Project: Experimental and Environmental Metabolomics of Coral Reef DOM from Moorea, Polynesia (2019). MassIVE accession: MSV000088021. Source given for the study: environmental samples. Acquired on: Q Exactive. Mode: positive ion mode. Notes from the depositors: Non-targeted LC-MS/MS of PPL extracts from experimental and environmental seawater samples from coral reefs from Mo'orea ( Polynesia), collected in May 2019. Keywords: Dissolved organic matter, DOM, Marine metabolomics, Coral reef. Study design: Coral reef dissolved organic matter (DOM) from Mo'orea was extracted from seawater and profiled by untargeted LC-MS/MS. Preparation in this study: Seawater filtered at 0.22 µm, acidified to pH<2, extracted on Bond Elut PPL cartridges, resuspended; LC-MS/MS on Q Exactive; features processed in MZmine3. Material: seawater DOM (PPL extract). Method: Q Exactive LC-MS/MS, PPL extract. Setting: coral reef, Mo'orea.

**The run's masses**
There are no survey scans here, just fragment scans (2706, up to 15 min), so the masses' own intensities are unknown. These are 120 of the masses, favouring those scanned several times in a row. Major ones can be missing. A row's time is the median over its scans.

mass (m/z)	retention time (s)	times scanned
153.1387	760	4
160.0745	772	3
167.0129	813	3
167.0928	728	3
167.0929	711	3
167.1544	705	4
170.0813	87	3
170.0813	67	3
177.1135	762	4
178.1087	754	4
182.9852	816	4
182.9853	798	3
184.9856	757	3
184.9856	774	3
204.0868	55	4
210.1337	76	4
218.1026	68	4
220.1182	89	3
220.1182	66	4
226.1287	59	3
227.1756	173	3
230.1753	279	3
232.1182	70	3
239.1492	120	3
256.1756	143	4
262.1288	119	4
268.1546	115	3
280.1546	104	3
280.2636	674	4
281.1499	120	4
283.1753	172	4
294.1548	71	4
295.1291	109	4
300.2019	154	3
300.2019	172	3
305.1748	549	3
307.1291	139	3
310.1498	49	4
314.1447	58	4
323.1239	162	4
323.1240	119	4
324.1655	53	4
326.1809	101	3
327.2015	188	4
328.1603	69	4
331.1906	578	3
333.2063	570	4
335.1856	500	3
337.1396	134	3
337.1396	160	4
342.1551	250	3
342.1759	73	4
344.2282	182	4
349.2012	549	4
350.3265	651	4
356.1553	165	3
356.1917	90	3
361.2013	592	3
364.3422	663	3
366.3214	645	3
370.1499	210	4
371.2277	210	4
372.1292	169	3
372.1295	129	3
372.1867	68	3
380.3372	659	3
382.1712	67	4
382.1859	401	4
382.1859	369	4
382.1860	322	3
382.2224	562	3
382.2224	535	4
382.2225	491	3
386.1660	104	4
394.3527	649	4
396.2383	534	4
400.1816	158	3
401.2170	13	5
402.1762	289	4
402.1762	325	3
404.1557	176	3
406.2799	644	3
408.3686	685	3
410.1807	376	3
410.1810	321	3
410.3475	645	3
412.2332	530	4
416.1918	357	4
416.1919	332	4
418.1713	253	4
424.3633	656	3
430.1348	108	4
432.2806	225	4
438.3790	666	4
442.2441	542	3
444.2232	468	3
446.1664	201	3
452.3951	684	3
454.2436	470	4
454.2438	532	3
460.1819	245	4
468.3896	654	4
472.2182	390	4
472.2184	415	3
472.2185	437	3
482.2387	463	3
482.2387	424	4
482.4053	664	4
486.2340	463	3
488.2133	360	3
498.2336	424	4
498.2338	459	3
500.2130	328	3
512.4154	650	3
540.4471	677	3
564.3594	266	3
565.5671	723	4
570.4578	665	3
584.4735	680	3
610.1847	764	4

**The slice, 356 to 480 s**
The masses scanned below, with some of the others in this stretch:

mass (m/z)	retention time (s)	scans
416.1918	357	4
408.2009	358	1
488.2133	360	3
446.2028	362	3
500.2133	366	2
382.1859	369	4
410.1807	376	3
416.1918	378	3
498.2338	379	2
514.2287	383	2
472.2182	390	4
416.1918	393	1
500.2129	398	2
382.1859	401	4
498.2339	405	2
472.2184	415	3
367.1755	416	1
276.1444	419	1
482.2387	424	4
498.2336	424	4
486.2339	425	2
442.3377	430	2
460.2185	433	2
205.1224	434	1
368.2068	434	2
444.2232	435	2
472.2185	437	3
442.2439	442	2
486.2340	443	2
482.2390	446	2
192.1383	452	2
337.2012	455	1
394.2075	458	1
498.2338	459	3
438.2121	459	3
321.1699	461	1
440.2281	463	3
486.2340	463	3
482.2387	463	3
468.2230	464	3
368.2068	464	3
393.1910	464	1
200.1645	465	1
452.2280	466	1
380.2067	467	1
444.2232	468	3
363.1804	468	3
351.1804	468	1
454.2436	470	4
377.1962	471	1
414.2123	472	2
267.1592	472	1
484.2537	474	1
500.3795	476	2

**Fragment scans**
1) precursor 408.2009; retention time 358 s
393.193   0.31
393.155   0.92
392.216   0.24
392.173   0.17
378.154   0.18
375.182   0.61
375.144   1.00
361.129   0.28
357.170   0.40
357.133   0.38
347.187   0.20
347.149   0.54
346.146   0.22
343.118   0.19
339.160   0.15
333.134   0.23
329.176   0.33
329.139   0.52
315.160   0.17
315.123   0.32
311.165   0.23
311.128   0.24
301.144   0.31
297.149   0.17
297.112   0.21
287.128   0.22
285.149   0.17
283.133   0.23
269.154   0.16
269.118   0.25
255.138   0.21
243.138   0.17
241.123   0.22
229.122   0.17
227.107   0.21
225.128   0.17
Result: Likely metal adduct ion. Confidence 0.80.

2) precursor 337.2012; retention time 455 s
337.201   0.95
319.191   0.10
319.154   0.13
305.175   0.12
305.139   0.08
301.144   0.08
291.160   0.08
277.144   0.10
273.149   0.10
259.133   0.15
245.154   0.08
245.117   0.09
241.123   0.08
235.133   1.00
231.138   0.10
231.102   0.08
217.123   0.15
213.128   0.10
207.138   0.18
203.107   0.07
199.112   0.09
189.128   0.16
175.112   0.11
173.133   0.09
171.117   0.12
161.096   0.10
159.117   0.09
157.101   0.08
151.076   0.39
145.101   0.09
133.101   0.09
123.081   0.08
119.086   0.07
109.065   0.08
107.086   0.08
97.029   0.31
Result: Composition C19H29O5+; not identified further. Confidence 1.00.
Peak formulas, by exact mass:
- 337.201 = C19H29O5+ (precursor)
- 319.191 = C19H27O4+ loss of H2O
- 305.175 = C18H25O4+ loss of CH4O
- 291.160 = C17H23O4+ loss of C2H6O
- 277.144 = C16H21O4+ loss of C3H8O
- 273.149 = C17H21O3+
- 259.133 = C16H19O3+
- 245.154 = C16H21O2+ loss of C3H8O3
- 241.123 = C16H17O2+
- 235.133 = C14H19O3+ loss of C5H10O2
- 231.138 = C15H19O2+ loss of C4H10O3
- 217.123 = C14H17O2+ loss of C5H12O3
- 207.138 = C13H19O2+ loss of C6H10O3
- 203.107 = C13H15O2+ loss of C6H14O3
- 189.128 = C13H17O+ loss of C6H12O4
- 175.112 = C12H15O+ loss of C7H14O4
- 173.133 = C13H17+ loss of C6H12O5
- 171.117 = C13H15+ loss of C6H14O5
- 161.096 = C11H13O+ loss of C8H16O4
- 159.117 = C12H15+ loss of C7H14O5
- 157.101 = C12H13+ loss of C7H16O5
- 151.076 = C9H11O2+ loss of C10H18O3
- 145.101 = C11H13+ loss of C8H16O5
- 133.101 = C10H13+
- 123.081 = C8H11O+
- 119.086 = C9H11+
- 109.065 = C7H9O+
- 107.086 = C8H11+
- 97.029 = C5H5O2+

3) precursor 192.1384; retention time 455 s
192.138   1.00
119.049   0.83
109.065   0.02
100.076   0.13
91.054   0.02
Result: DEET, CCN(CC)C(=O)c1cccc(C)c1; C12H17NO, [M+H]+. No standard was run. Confidence 0.94.
Candidates for C12H17NO [M+H]+, with the chance of each:
- DEET, CCN(CC)C(=O)c1cccc(C)c1 (94%)
- none of these (6%)
Peak formulas, by exact mass:
- 192.138 = C12H18NO+ (precursor)
- 119.049 = C8H7O+ (piece *C(=O)c1cccc(C)c1)
- 100.076 = C5H10NO+ (piece *C(=O)N(CC)CC)

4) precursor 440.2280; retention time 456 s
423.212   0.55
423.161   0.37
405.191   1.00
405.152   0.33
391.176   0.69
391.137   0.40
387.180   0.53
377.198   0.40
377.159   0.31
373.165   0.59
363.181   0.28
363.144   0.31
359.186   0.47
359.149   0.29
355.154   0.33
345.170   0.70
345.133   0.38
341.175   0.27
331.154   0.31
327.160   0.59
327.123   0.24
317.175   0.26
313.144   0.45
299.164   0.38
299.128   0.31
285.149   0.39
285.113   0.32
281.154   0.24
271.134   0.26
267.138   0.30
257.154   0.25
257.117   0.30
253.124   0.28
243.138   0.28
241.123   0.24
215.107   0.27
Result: C22H34NO8+; most likely C22H30O8 as [M+NH4]+. No structure assigned. Confidence 0.96.
Peak formulas, by exact mass:
- 405.191 = C22H29O7+ loss of H2O + NH3
- 391.176 = C21H27O7+
- 387.180 = C22H27O6+ loss of 2 H2O + NH3
- 377.159 = C20H25O7+
- 373.165 = C21H25O6+
- 363.181 = C20H27O6+ loss of C2H7NO2
- 363.144 = C19H23O7+
- 359.186 = C21H27O5+
- 359.149 = C20H23O6+
- 355.154 = C21H23O5+
- 345.170 = C20H25O5+
- 345.133 = C19H21O6+
- 341.175 = C21H25O4+
- 331.154 = C19H23O5+
- 327.160 = C20H23O4+
- 327.123 = C19H19O5+
- 317.175 = C19H25O4+ loss of C3H9NO4
- 313.144 = C19H21O4+
- 299.164 = C19H23O3+
- 281.154 = C19H21O2+
- 257.154 = C17H21O2+ loss of C5H13NO6
- 243.138 = C16H19O2+ loss of C6H15NO6
- 241.123 = C16H17O2+
- 215.107 = C14H15O2+

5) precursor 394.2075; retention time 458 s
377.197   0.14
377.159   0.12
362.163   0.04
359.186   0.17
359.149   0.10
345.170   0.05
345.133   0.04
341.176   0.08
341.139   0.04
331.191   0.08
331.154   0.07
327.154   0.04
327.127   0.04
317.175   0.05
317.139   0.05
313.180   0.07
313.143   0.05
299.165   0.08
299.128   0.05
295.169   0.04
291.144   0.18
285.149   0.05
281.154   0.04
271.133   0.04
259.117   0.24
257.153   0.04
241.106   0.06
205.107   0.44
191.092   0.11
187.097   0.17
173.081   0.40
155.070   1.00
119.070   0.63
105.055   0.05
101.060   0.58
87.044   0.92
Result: C17H32NO9+; most likely C17H28O9 as [M+NH4]+. No structure assigned. Confidence 1.00.
Peak formulas, by exact mass:
- 291.144 = C13H23O7+ loss of C4H9NO2
- 259.117 = C12H19O6+ loss of C5H13NO3
- 205.107 = C9H17O5+ loss of C8H15NO4
- 191.092 = C8H15O5+
- 187.097 = C9H15O4+
- 173.081 = C8H13O4+
- 155.070 = C8H11O3+
- 119.070 = C5H11O3+
- 105.055 = C4H9O3+
- 101.060 = C5H9O2+
- 87.044 = C4H7O2+

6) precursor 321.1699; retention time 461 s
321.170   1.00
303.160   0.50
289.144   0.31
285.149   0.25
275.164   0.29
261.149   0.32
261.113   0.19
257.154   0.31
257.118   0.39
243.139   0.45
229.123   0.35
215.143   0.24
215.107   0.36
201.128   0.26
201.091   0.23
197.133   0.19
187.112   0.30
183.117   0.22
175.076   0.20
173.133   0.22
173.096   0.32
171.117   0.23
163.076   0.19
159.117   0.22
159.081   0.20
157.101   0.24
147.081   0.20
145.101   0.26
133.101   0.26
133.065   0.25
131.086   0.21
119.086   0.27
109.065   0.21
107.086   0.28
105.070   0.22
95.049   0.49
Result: Composition C18H25O5+; not identified further. Confidence 0.99.
Peak formulas, by exact mass:
- 321.170 = C18H25O5+ (precursor)
- 303.160 = C18H23O4+ loss of H2O
- 289.144 = C17H21O4+ loss of CH4O
- 285.149 = C18H21O3+ loss of 2 H2O
- 275.164 = C17H23O3+ loss of CH2O2
- 261.149 = C16H21O3+ loss of C2H4O2
- 261.113 = C15H17O4+ loss of C3H8O
- 257.154 = C17H21O2+ loss of CH2O2 + H2O
- 257.118 = C16H17O3+
- 243.139 = C16H19O2+ loss of C2H6O3
- 229.123 = C15H17O2+ loss of C3H8O3
- 215.143 = C15H19O+ loss of C3H6O4
- 215.107 = C14H15O2+ loss of C4H10O3
- 201.128 = C14H17O+ loss of C4H8O4
- 201.091 = C13H13O2+ loss of C5H12O3
- 197.133 = C15H17+ loss of C3H8O5
- 187.112 = C13H15O+ loss of C5H10O4
- 183.117 = C14H15+ loss of C4H10O5
- 175.076 = C11H11O2+ loss of C7H14O3
- 173.133 = C13H17+ loss of C5H8O5
- 173.096 = C12H13O+ loss of C6H12O4
- 171.117 = C13H15+ loss of C5H10O5
- 163.076 = C10H11O2+ loss of C8H14O3
- 159.117 = C12H15+ loss of C6H10O5
- 159.081 = C11H11O+ loss of C7H14O4
- 157.101 = C12H13+ loss of C6H12O5
- 147.081 = C10H11O+ loss of C8H14O4
- 145.101 = C11H13+ loss of C7H12O5
- 133.101 = C10H13+ loss of C8H12O5
- 133.065 = C9H9O+ loss of C9H16O4
- 131.086 = C10H11+ loss of C8H14O5
- 119.086 = C9H11+
- 109.065 = C7H9O+
- 107.086 = C8H11+
- 105.070 = C8H9+
- 95.049 = C6H7O+

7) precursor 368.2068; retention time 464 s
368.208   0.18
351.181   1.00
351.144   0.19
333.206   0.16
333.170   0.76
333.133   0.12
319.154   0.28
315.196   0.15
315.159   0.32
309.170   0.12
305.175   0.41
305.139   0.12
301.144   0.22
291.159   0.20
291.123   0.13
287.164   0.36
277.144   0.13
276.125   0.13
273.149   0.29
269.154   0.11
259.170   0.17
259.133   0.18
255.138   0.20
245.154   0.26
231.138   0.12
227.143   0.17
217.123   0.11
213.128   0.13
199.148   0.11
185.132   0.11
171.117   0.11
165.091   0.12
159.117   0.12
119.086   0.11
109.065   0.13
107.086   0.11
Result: C19H30NO6+; most likely C19H26O6 as [M+NH4]+. No structure assigned. Confidence 0.96.
Peak formulas, by exact mass:
- 368.208 = C19H30NO6+ (precursor)
- 351.181 = C19H27O6+ loss of NH3
- 333.170 = C19H25O5+ loss of H2O + NH3
- 319.154 = C18H23O5+
- 315.159 = C19H23O4+ loss of 2 H2O + NH3
- 309.170 = C17H25O5+ loss of C2H5NO
- 305.175 = C18H25O4+ loss of CH5NO2
- 305.139 = C17H21O5+
- 301.144 = C18H21O4+
- 291.159 = C17H23O4+ loss of C2H7NO2
- 291.123 = C16H19O5+
- 287.164 = C18H23O3+
- 277.144 = C16H21O4+ loss of C3H9NO2
- 273.149 = C17H21O3+
- 269.154 = C18H21O2+
- 259.170 = C17H23O2+ loss of C2H7NO4
- 259.133 = C16H19O3+
- 255.138 = C17H19O2+
- 245.154 = C16H21O2+ loss of C3H9NO4
- 231.138 = C15H19O2+ loss of C4H11NO4
- 227.143 = C16H19O+
- 217.123 = C14H17O2+ loss of C5H13NO4
- 199.148 = C15H19+ loss of C4H11NO6
- 185.132 = C14H17+ loss of C5H13NO6
- 171.117 = C13H15+ loss of C6H15NO6
- 165.091 = C10H13O2+
- 159.117 = C12H15+
- 119.086 = C9H11+
- 109.065 = C7H9O+
- 107.086 = C8H11+

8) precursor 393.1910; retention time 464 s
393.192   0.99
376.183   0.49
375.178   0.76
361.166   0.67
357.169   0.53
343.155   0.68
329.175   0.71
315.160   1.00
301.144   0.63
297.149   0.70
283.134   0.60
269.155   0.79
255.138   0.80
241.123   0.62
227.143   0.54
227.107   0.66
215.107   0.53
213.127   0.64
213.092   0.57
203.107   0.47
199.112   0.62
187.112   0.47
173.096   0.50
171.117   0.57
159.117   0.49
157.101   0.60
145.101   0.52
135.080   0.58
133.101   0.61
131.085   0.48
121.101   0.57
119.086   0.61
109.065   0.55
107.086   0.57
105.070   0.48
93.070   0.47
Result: Composition C21H29O7+; not identified further. Confidence 1.00.
Peak formulas, by exact mass:
- 393.192 = C21H29O7+ (precursor)
- 361.166 = C20H25O6+ loss of CH4O
- 357.169 = C21H25O5+ loss of 2 H2O
- 343.155 = C20H23O5+
- 329.175 = C20H25O4+ loss of CH2O2 + H2O
- 315.160 = C19H23O4+ loss of C2H6O3
- 301.144 = C18H21O4+ loss of C3H8O3
- 297.149 = C19H21O3+
- 283.134 = C18H19O3+
- 269.155 = C18H21O2+ loss of C3H8O5
- 255.138 = C17H19O2+ loss of C4H10O5
- 241.123 = C16H17O2+ loss of C5H12O5
- 227.143 = C16H19O+ loss of C5H10O6
- 227.107 = C15H15O2+ loss of C6H14O5
- 215.107 = C14H15O2+ loss of C7H14O5
- 213.127 = C15H17O+ loss of C6H12O6
- 213.092 = C14H13O2+ loss of C7H16O5
- 203.107 = C13H15O2+ loss of C8H14O5
- 199.112 = C14H15O+ loss of C7H14O6
- 187.112 = C13H15O+
- 173.096 = C12H13O+
- 171.117 = C13H15+
- 159.117 = C12H15+
- 157.101 = C12H13+
- 145.101 = C11H13+
- 135.080 = C9H11O+
- 133.101 = C10H13+
- 131.085 = C10H11+
- 121.101 = C9H13+
- 119.086 = C9H11+
- 109.065 = C7H9O+
- 107.086 = C8H11+
- 105.070 = C8H9+
- 93.070 = C7H9+

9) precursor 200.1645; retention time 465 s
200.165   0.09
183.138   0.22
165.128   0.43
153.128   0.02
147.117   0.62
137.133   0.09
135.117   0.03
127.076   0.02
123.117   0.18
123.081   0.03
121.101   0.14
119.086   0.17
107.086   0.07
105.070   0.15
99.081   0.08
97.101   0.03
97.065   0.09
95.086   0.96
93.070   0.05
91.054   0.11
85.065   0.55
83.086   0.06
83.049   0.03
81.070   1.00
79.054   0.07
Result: Composition C11H22NO2+; not identified further. Confidence 0.96.
Peak formulas, by exact mass:
- 200.165 = C11H22NO2+ (precursor)
- 183.138 = C11H19O2+ loss of NH3
- 165.128 = C11H17O+ loss of H2O + NH3
- 147.117 = C11H15+ loss of 2 H2O + NH3
- 137.133 = C10H17+ loss of CH5NO2
- 123.117 = C9H15+ loss of C2H7NO2
- 121.101 = C9H13+
- 119.086 = C9H11+
- 107.086 = C8H11+
- 105.070 = C8H9+
- 99.081 = C6H11O+ loss of C5H11NO
- 97.065 = C6H9O+ loss of C5H13NO
- 95.086 = C7H11+ loss of C4H11NO2
- 93.070 = C7H9+
- 91.054 = C7H7+
- 85.065 = C5H9O+ loss of C6H13NO
- 83.086 = C6H11+ loss of C5H11NO2
- 81.070 = C6H9+ loss of C5H13NO2
- 79.054 = C6H7+

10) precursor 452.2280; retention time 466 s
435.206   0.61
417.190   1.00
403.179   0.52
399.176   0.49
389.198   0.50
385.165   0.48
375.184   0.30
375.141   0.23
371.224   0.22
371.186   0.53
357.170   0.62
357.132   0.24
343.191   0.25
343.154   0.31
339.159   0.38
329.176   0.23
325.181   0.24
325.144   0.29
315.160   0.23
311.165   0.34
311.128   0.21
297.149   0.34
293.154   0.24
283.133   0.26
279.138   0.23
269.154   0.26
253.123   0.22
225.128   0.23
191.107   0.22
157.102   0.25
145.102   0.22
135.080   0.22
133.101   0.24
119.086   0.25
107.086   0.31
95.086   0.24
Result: C23H34NO8+; most likely C23H30O8 as [M+NH4]+. No structure assigned. Confidence 0.97.
Peak formulas, by exact mass:
- 417.190 = C23H29O7+ loss of H2O + NH3
- 385.165 = C22H25O6+
- 371.186 = C22H27O5+
- 357.170 = C21H25O5+
- 343.191 = C21H27O4+ loss of C2H7NO4
- 343.154 = C20H23O5+
- 339.159 = C21H23O4+
- 329.176 = C20H25O4+ loss of C3H9NO4
- 325.181 = C21H25O3+
- 325.144 = C20H21O4+
- 315.160 = C19H23O4+ loss of C4H11NO4
- 311.165 = C20H23O3+
- 293.154 = C20H21O2+
- 269.154 = C18H21O2+ loss of C5H13NO6
- 225.128 = C16H17O+
- 191.107 = C12H15O2+
- 157.102 = C12H13+
- 145.102 = C11H13+
- 135.080 = C9H11O+
- 133.101 = C10H13+
- 119.086 = C9H11+
- 107.086 = C8H11+
- 95.086 = C7H11+

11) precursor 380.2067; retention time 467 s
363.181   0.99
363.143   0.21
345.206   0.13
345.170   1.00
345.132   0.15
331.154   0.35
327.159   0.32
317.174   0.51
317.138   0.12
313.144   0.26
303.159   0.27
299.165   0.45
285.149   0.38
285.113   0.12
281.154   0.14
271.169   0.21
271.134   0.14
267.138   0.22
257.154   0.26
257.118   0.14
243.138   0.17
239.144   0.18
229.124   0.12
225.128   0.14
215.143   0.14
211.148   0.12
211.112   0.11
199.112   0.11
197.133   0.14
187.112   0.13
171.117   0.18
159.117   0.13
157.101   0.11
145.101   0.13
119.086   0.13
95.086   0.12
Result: C20H30NO6+; most likely C20H26O6 as [M+NH4]+. No structure assigned. Confidence 0.97.
Peak formulas, by exact mass:
- 363.181 = C20H27O6+ loss of NH3
- 345.170 = C20H25O5+ loss of H2O + NH3
- 331.154 = C19H23O5+
- 327.159 = C20H23O4+ loss of 2 H2O + NH3
- 317.174 = C19H25O4+ loss of CH5NO2
- 317.138 = C18H21O5+
- 313.144 = C19H21O4+
- 303.159 = C18H23O4+ loss of C2H7NO2
- 299.165 = C19H23O3+
- 285.149 = C18H21O3+
- 285.113 = C17H17O4+
- 281.154 = C19H21O2+
- 271.169 = C18H23O2+ loss of C2H7NO4
- 271.134 = C17H19O3+
- 267.138 = C18H19O2+
- 257.154 = C17H21O2+ loss of C3H9NO4
- 243.138 = C16H19O2+ loss of C4H11NO4
- 239.144 = C17H19O+
- 229.124 = C15H17O2+ loss of C5H13NO4
- 215.143 = C15H19O+ loss of C5H11NO5
- 211.148 = C16H19+ loss of C4H11NO6
- 199.112 = C14H15O+ loss of C6H15NO5
- 197.133 = C15H17+ loss of C5H13NO6
- 187.112 = C13H15O+ loss of C7H15NO5
- 171.117 = C13H15+
- 159.117 = C12H15+
- 157.101 = C12H13+
- 145.101 = C11H13+
- 119.086 = C9H11+
- 95.086 = C7H11+

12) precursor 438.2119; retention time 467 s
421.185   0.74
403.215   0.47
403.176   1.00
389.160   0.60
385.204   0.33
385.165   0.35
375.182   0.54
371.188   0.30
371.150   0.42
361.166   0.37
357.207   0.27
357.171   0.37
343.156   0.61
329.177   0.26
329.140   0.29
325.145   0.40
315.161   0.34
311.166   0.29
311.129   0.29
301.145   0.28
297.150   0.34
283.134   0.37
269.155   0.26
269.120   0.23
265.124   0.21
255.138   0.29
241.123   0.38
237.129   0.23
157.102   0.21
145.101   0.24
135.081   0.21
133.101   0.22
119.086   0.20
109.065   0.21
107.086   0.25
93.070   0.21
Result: C22H32NO8+; most likely C22H28O8 as [M+NH4]+. No structure assigned. Confidence 0.96.
Peak formulas, by exact mass:
- 403.176 = C22H27O7+ loss of H2O + NH3
- 389.160 = C21H25O7+
- 385.165 = C22H25O6+ loss of 2 H2O + NH3
- 371.150 = C21H23O6+
- 361.166 = C20H25O6+ loss of C2H7NO2
- 357.171 = C21H25O5+
- 329.140 = C19H21O5+
- 311.166 = C20H23O3+
- 311.129 = C19H19O4+
- 301.145 = C18H21O4+ loss of C4H11NO4
- 269.155 = C18H21O2+ loss of C4H11NO6
- 255.138 = C17H19O2+ loss of C5H13NO6
- 241.123 = C16H17O2+ loss of C6H15NO6
- 157.102 = C12H13+
- 145.101 = C11H13+
- 135.081 = C9H11O+
- 133.101 = C10H13+
- 119.086 = C9H11+
- 109.065 = C7H9O+
- 107.086 = C8H11+
- 93.070 = C7H9+

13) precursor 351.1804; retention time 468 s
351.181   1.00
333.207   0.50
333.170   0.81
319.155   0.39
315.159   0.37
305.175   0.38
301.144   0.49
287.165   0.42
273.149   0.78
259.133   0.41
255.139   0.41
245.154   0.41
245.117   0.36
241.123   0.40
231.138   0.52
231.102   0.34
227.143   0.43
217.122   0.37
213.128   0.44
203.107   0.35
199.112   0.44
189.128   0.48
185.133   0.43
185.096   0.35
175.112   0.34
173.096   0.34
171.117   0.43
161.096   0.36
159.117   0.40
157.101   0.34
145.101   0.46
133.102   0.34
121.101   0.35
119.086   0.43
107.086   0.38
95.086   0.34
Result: Appears at about the same time as scan 7, and the two masses fit one molecule, C19H26O6, as [M+NH4]+ there and [M+H]+ here. That would make the ion C19H27O6+.
Peak formulas, by exact mass:
- 351.181 = C19H27O6+ (precursor)
- 333.170 = C19H25O5+ loss of H2O
- 319.155 = C18H23O5+ loss of CH4O
- 315.159 = C19H23O4+ loss of 2 H2O
- 305.175 = C18H25O4+ loss of CH2O2
- 301.144 = C18H21O4+
- 287.165 = C18H23O3+ loss of CH2O2 + H2O
- 273.149 = C17H21O3+ loss of C2H6O3
- 259.133 = C16H19O3+ loss of C3H8O3
- 255.139 = C17H19O2+
- 245.154 = C16H21O2+ loss of C3H6O4
- 245.117 = C15H17O3+ loss of C4H10O3
- 241.123 = C16H17O2+
- 231.138 = C15H19O2+ loss of C4H8O4
- 231.102 = C14H15O3+ loss of C5H12O3
- 227.143 = C16H19O+ loss of C3H8O5
- 217.122 = C14H17O2+ loss of C5H10O4
- 213.128 = C15H17O+ loss of C4H10O5
- 203.107 = C13H15O2+ loss of C6H12O4
- 199.112 = C14H15O+ loss of C5H12O5
- 189.128 = C13H17O+ loss of C6H10O5
- 185.133 = C14H17+ loss of C5H10O6
- 185.096 = C13H13O+ loss of C6H14O5
- 175.112 = C12H15O+ loss of C7H12O5
- 173.096 = C12H13O+ loss of C7H14O5
- 171.117 = C13H15+ loss of C6H12O6
- 161.096 = C11H13O+ loss of C8H14O5
- 159.117 = C12H15+ loss of C7H12O6
- 157.101 = C12H13+ loss of C7H14O6
- 145.101 = C11H13+
- 133.102 = C10H13+
- 121.101 = C9H13+
- 119.086 = C9H11+
- 107.086 = C8H11+
- 95.086 = C7H11+

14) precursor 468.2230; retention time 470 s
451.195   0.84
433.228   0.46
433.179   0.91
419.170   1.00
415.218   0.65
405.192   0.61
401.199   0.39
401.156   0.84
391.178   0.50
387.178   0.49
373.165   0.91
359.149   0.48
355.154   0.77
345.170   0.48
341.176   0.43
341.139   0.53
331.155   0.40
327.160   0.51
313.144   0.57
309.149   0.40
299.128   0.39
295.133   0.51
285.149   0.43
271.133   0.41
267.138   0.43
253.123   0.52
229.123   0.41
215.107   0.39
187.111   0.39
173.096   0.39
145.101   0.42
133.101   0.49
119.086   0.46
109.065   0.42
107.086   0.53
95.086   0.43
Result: C23H34NO9+; most likely C23H30O9 as [M+NH4]+. No structure assigned. Confidence 0.96.
Peak formulas, by exact mass:
- 419.170 = C22H27O8+
- 405.192 = C22H29O7+ loss of CH5NO2
- 373.165 = C21H25O6+
- 359.149 = C20H23O6+
- 355.154 = C21H23O5+
- 345.170 = C20H25O5+ loss of C3H9NO4
- 341.176 = C21H25O4+
- 341.139 = C20H21O5+
- 331.155 = C19H23O5+ loss of C4H11NO4
- 327.160 = C20H23O4+
- 309.149 = C20H21O3+
- 285.149 = C18H21O3+ loss of C5H13NO6
- 271.133 = C17H19O3+ loss of C6H15NO6
- 253.123 = C17H17O2+
- 229.123 = C15H17O2+
- 215.107 = C14H15O2+
- 173.096 = C12H13O+
- 145.101 = C11H13+
- 133.101 = C10H13+
- 119.086 = C9H11+
- 109.065 = C7H9O+
- 107.086 = C8H11+
- 95.086 = C7H11+

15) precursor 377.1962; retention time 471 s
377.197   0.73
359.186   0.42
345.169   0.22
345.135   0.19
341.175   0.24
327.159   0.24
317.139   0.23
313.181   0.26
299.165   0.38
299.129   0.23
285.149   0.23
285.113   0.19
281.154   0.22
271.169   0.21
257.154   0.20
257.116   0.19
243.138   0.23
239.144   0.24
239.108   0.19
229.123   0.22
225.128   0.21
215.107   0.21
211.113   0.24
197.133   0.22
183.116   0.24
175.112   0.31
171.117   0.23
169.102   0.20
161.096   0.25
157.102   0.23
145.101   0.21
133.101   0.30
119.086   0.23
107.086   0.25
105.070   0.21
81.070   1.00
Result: Composition C21H29O6+; not identified further. Confidence 1.00.
Peak formulas, by exact mass:
- 377.197 = C21H29O6+ (precursor)
- 359.186 = C21H27O5+ loss of H2O
- 345.169 = C20H25O5+ loss of CH4O
- 341.175 = C21H25O4+ loss of 2 H2O
- 327.159 = C20H23O4+
- 317.139 = C18H21O5+ loss of C3H8O
- 313.181 = C20H25O3+ loss of CH2O2 + H2O
- 299.165 = C19H23O3+ loss of C2H6O3
- 299.129 = C18H19O4+
- 285.149 = C18H21O3+ loss of C3H8O3
- 281.154 = C19H21O2+
- 271.169 = C18H23O2+ loss of C3H6O4
- 257.154 = C17H21O2+ loss of C4H8O4
- 243.138 = C16H19O2+ loss of C5H10O4
- 239.144 = C17H19O+ loss of C4H10O5
- 229.123 = C15H17O2+ loss of C6H12O4
- 225.128 = C16H17O+ loss of C5H12O5
- 215.107 = C14H15O2+ loss of C7H14O4
- 211.113 = C15H15O+ loss of C6H14O5
- 197.133 = C15H17+ loss of C6H12O6
- 183.116 = C14H15+ loss of C7H14O6
- 175.112 = C12H15O+
- 171.117 = C13H15+
- 169.102 = C13H13+
- 161.096 = C11H13O+
- 157.102 = C12H13+
- 145.101 = C11H13+
- 133.101 = C10H13+
- 119.086 = C9H11+
- 107.086 = C8H11+
- 105.070 = C8H9+
- 81.070 = C6H9+

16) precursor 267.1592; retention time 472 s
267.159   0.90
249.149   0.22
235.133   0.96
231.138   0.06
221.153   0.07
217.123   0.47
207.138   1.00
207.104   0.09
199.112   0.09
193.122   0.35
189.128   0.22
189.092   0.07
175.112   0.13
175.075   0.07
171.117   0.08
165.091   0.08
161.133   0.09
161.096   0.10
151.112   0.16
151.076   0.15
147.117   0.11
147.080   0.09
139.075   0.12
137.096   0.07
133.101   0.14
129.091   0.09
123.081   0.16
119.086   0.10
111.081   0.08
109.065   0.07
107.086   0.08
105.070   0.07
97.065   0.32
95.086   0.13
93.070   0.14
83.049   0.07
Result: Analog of Methyl jasmonate (CCC=CCC1C(=O)CCC1CC(=O)OC); mass difference +42.0106, +C2H2O. Likely C15H22O4, observed as [M+H]+. The formula is firmer than the structure.
Peak formulas, by exact mass:
- 267.159 = C15H23O4+ (precursor)
- 249.149 = C15H21O3+ loss of H2O
- 235.133 = C14H19O3+ loss of CH4O
- 231.138 = C15H19O2+ loss of 2 H2O
- 217.123 = C14H17O2+
- 207.138 = C13H19O2+ loss of C2H4O2
- 193.122 = C12H17O2+ loss of C3H6O2
- 189.128 = C13H17O+ loss of C2H6O3
- 175.112 = C12H15O+ loss of C3H8O3
- 165.091 = C10H13O2+ loss of C5H10O2
- 161.133 = C12H17+ loss of C3H6O4
- 161.096 = C11H13O+ loss of C4H10O3
- 151.112 = C10H15O+ loss of C5H8O3
- 151.076 = C9H11O2+ loss of C6H12O2
- 147.117 = C11H15+ loss of C4H8O4
- 147.080 = C10H11O+ loss of C5H12O3
- 139.075 = C8H11O2+ loss of C7H12O2
- 137.096 = C9H13O+ loss of C6H10O3
- 133.101 = C10H13+ loss of C5H10O4
- 123.081 = C8H11O+ loss of C7H12O3
- 119.086 = C9H11+ loss of C6H12O4
- 111.081 = C7H11O+ loss of C8H12O3
- 109.065 = C7H9O+ loss of C8H14O3
- 107.086 = C8H11+ loss of C7H12O4
- 105.070 = C8H9+ loss of C7H14O4
- 97.065 = C6H9O+ loss of C9H14O3
- 95.086 = C7H11+ loss of C8H12O4
- 93.070 = C7H9+ loss of C8H14O4
- 83.049 = C5H7O+ loss of C10H16O3

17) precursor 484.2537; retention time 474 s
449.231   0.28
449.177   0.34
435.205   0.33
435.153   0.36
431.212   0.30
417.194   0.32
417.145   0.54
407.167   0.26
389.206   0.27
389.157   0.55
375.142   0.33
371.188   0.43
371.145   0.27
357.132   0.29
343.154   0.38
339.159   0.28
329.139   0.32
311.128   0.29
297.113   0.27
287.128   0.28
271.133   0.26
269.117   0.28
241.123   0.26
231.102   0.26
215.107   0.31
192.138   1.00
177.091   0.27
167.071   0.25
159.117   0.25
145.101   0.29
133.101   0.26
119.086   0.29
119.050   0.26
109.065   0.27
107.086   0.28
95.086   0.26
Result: Composition C24H38NO9+; not identified further. Confidence 0.99.
Peak formulas, by exact mass:
- 389.206 = C18H31NO8+•
- 339.159 = C21H23O4+
- 241.123 = C16H17O2+
- 231.102 = C14H15O3+
- 215.107 = C14H15O2+
- 192.138 = C12H18NO+
- 177.091 = C11H13O2+
- 167.071 = C9H11O3+
- 159.117 = C12H15+
- 145.101 = C11H13+
- 133.101 = C10H13+
- 119.086 = C9H11+
- 119.050 = C8H7O+
- 109.065 = C7H9O+
- 107.086 = C8H11+
- 95.086 = C7H11+

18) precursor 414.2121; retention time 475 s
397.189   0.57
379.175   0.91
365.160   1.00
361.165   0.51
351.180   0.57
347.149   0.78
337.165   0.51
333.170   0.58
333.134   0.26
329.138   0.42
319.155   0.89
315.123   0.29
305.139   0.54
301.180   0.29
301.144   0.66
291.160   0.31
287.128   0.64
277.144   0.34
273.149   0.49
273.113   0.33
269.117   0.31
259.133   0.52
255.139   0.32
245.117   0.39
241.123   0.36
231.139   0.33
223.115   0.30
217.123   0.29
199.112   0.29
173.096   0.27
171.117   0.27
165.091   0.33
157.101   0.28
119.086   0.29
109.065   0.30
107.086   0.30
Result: Composition C20H32NO8+; not identified further. Confidence 1.00.
Peak formulas, by exact mass:
- 379.175 = C20H27O7+ loss of H2O + NH3
- 365.160 = C19H25O7+
- 361.165 = C20H25O6+ loss of 2 H2O + NH3
- 351.180 = C19H27O6+ loss of CH5NO2
- 347.149 = C19H23O6+
- 337.165 = C18H25O6+ loss of C2H7NO2
- 333.170 = C19H25O5+
- 333.134 = C18H21O6+
- 329.138 = C19H21O5+
- 319.155 = C18H23O5+
- 315.123 = C18H19O5+
- 305.139 = C17H21O5+
- 301.180 = C19H25O3+
- 301.144 = C18H21O4+
- 291.160 = C17H23O4+ loss of C3H9NO4
- 287.128 = C17H19O4+
- 277.144 = C16H21O4+ loss of C4H11NO4
- 273.149 = C17H21O3+
- 269.117 = C17H17O3+
- 255.139 = C17H19O2+
- 217.123 = C14H17O2+ loss of C6H15NO6
- 199.112 = C14H15O+
- 173.096 = C12H13O+
- 171.117 = C13H15+
- 165.091 = C10H13O2+
- 157.101 = C12H13+
- 119.086 = C9H11+
- 109.065 = C7H9O+
- 107.086 = C8H11+

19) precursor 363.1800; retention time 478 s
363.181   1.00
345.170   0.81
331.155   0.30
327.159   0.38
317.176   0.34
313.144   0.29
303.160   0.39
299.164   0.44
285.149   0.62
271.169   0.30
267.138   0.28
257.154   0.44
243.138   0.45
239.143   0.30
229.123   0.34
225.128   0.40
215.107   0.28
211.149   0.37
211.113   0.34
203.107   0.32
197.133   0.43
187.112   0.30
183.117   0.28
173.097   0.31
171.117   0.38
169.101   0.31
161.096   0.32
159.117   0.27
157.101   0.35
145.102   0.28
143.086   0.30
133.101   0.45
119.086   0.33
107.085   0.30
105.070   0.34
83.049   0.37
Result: Comes out with scan 11, and together they fit one molecule, C20H26O6, as [M+NH4]+ there and [M+H]+ here. The ion is then C20H27O6+.
Peak formulas, by exact mass:
- 363.181 = C20H27O6+ (precursor)
- 345.170 = C20H25O5+ loss of H2O
- 331.155 = C19H23O5+ loss of CH4O
- 327.159 = C20H23O4+ loss of 2 H2O
- 317.176 = C19H25O4+ loss of CH2O2
- 313.144 = C19H21O4+
- 303.160 = C18H23O4+ loss of C2H4O2
- 299.164 = C19H23O3+ loss of CH2O2 + H2O
- 285.149 = C18H21O3+ loss of C2H6O3
- 271.169 = C18H23O2+ loss of C2H4O4
- 267.138 = C18H19O2+
- 257.154 = C17H21O2+ loss of C3H6O4
- 243.138 = C16H19O2+ loss of C4H8O4
- 239.143 = C17H19O+ loss of C3H8O5
- 229.123 = C15H17O2+ loss of C5H10O4
- 225.128 = C16H17O+ loss of C4H10O5
- 215.107 = C14H15O2+ loss of C6H12O4
- 211.149 = C16H19+ loss of C4H8O6
- 211.113 = C15H15O+ loss of C5H12O5
- 203.107 = C13H15O2+ loss of C7H12O4
- 197.133 = C15H17+ loss of C5H10O6
- 187.112 = C13H15O+ loss of C7H12O5
- 183.117 = C14H15+ loss of C6H12O6
- 173.097 = C12H13O+ loss of C8H14O5
- 171.117 = C13H15+ loss of C7H12O6
- 169.101 = C13H13+ loss of C7H14O6
- 161.096 = C11H13O+
- 159.117 = C12H15+
- 157.101 = C12H13+
- 145.102 = C11H13+
- 143.086 = C11H11+
- 133.101 = C10H13+
- 119.086 = C9H11+
- 107.085 = C8H11+
- 105.070 = C8H9+
- 83.049 = C5H7O+

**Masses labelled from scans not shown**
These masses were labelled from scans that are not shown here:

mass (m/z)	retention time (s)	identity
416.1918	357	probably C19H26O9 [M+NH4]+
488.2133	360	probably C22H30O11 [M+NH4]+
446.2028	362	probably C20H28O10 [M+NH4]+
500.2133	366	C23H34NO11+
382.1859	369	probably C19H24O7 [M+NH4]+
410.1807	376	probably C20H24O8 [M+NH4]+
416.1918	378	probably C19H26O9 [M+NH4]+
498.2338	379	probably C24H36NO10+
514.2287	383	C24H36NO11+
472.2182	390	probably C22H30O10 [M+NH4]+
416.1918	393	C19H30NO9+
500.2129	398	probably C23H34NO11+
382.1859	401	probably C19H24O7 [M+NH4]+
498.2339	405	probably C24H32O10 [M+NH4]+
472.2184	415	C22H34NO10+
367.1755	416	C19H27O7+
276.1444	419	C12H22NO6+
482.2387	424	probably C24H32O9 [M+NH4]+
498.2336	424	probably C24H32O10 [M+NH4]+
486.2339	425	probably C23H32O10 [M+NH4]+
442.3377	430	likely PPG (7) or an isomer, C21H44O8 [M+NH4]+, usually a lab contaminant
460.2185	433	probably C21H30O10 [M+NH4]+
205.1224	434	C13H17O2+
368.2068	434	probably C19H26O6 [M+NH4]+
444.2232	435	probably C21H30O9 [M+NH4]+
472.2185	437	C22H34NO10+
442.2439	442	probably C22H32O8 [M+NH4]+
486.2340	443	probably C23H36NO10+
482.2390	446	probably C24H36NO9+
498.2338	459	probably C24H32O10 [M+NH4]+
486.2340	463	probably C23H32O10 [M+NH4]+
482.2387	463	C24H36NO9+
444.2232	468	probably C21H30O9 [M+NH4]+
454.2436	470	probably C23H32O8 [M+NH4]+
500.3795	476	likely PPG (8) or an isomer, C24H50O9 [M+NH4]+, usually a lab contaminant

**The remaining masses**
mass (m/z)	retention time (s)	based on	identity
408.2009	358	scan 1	probably a metal adduct ion
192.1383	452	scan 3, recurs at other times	DEET, C12H17NO [M+H]+ (perhaps background, or a peak's tail)
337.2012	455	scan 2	C19H29O5+
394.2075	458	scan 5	probably C17H28O9 [M+NH4]+
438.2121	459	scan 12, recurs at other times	probably C22H28O8 [M+NH4]+ (perhaps background, or a peak's tail)
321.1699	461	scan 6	C18H25O5+
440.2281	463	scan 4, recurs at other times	probably C22H30O8 [M+NH4]+ (perhaps background, or a peak's tail)
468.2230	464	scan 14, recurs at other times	probably C23H30O9 [M+NH4]+ (perhaps background, or a peak's tail)
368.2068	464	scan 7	probably C19H26O6 [M+NH4]+
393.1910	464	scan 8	C21H29O7+
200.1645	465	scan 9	C11H22NO2+
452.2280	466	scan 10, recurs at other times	probably C23H30O8 [M+NH4]+ (perhaps background, or a peak's tail)
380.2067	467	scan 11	probably C20H26O6 [M+NH4]+
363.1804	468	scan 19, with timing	probably [M+H]+ of the molecule that gives 380.2067 (C20H26O6)
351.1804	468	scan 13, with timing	probably [M+H]+ of the molecule that gives 368.2068 (C19H26O6)
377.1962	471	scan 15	C21H29O6+
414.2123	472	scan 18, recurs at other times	C20H32NO8+ (perhaps background, or a peak's tail)
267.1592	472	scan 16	probably C15H22O4 [M+H]+
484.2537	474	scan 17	C24H38NO9+

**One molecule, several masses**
- At 464 s, 2 masses probably come from one molecule, C19H26O6: 368.2068 [M+NH4]+ and 351.1804 [M+H]+.
- At 467 s, 2 masses probably come from one molecule, C20H26O6: 380.2067 [M+NH4]+ and 363.1804 [M+H]+.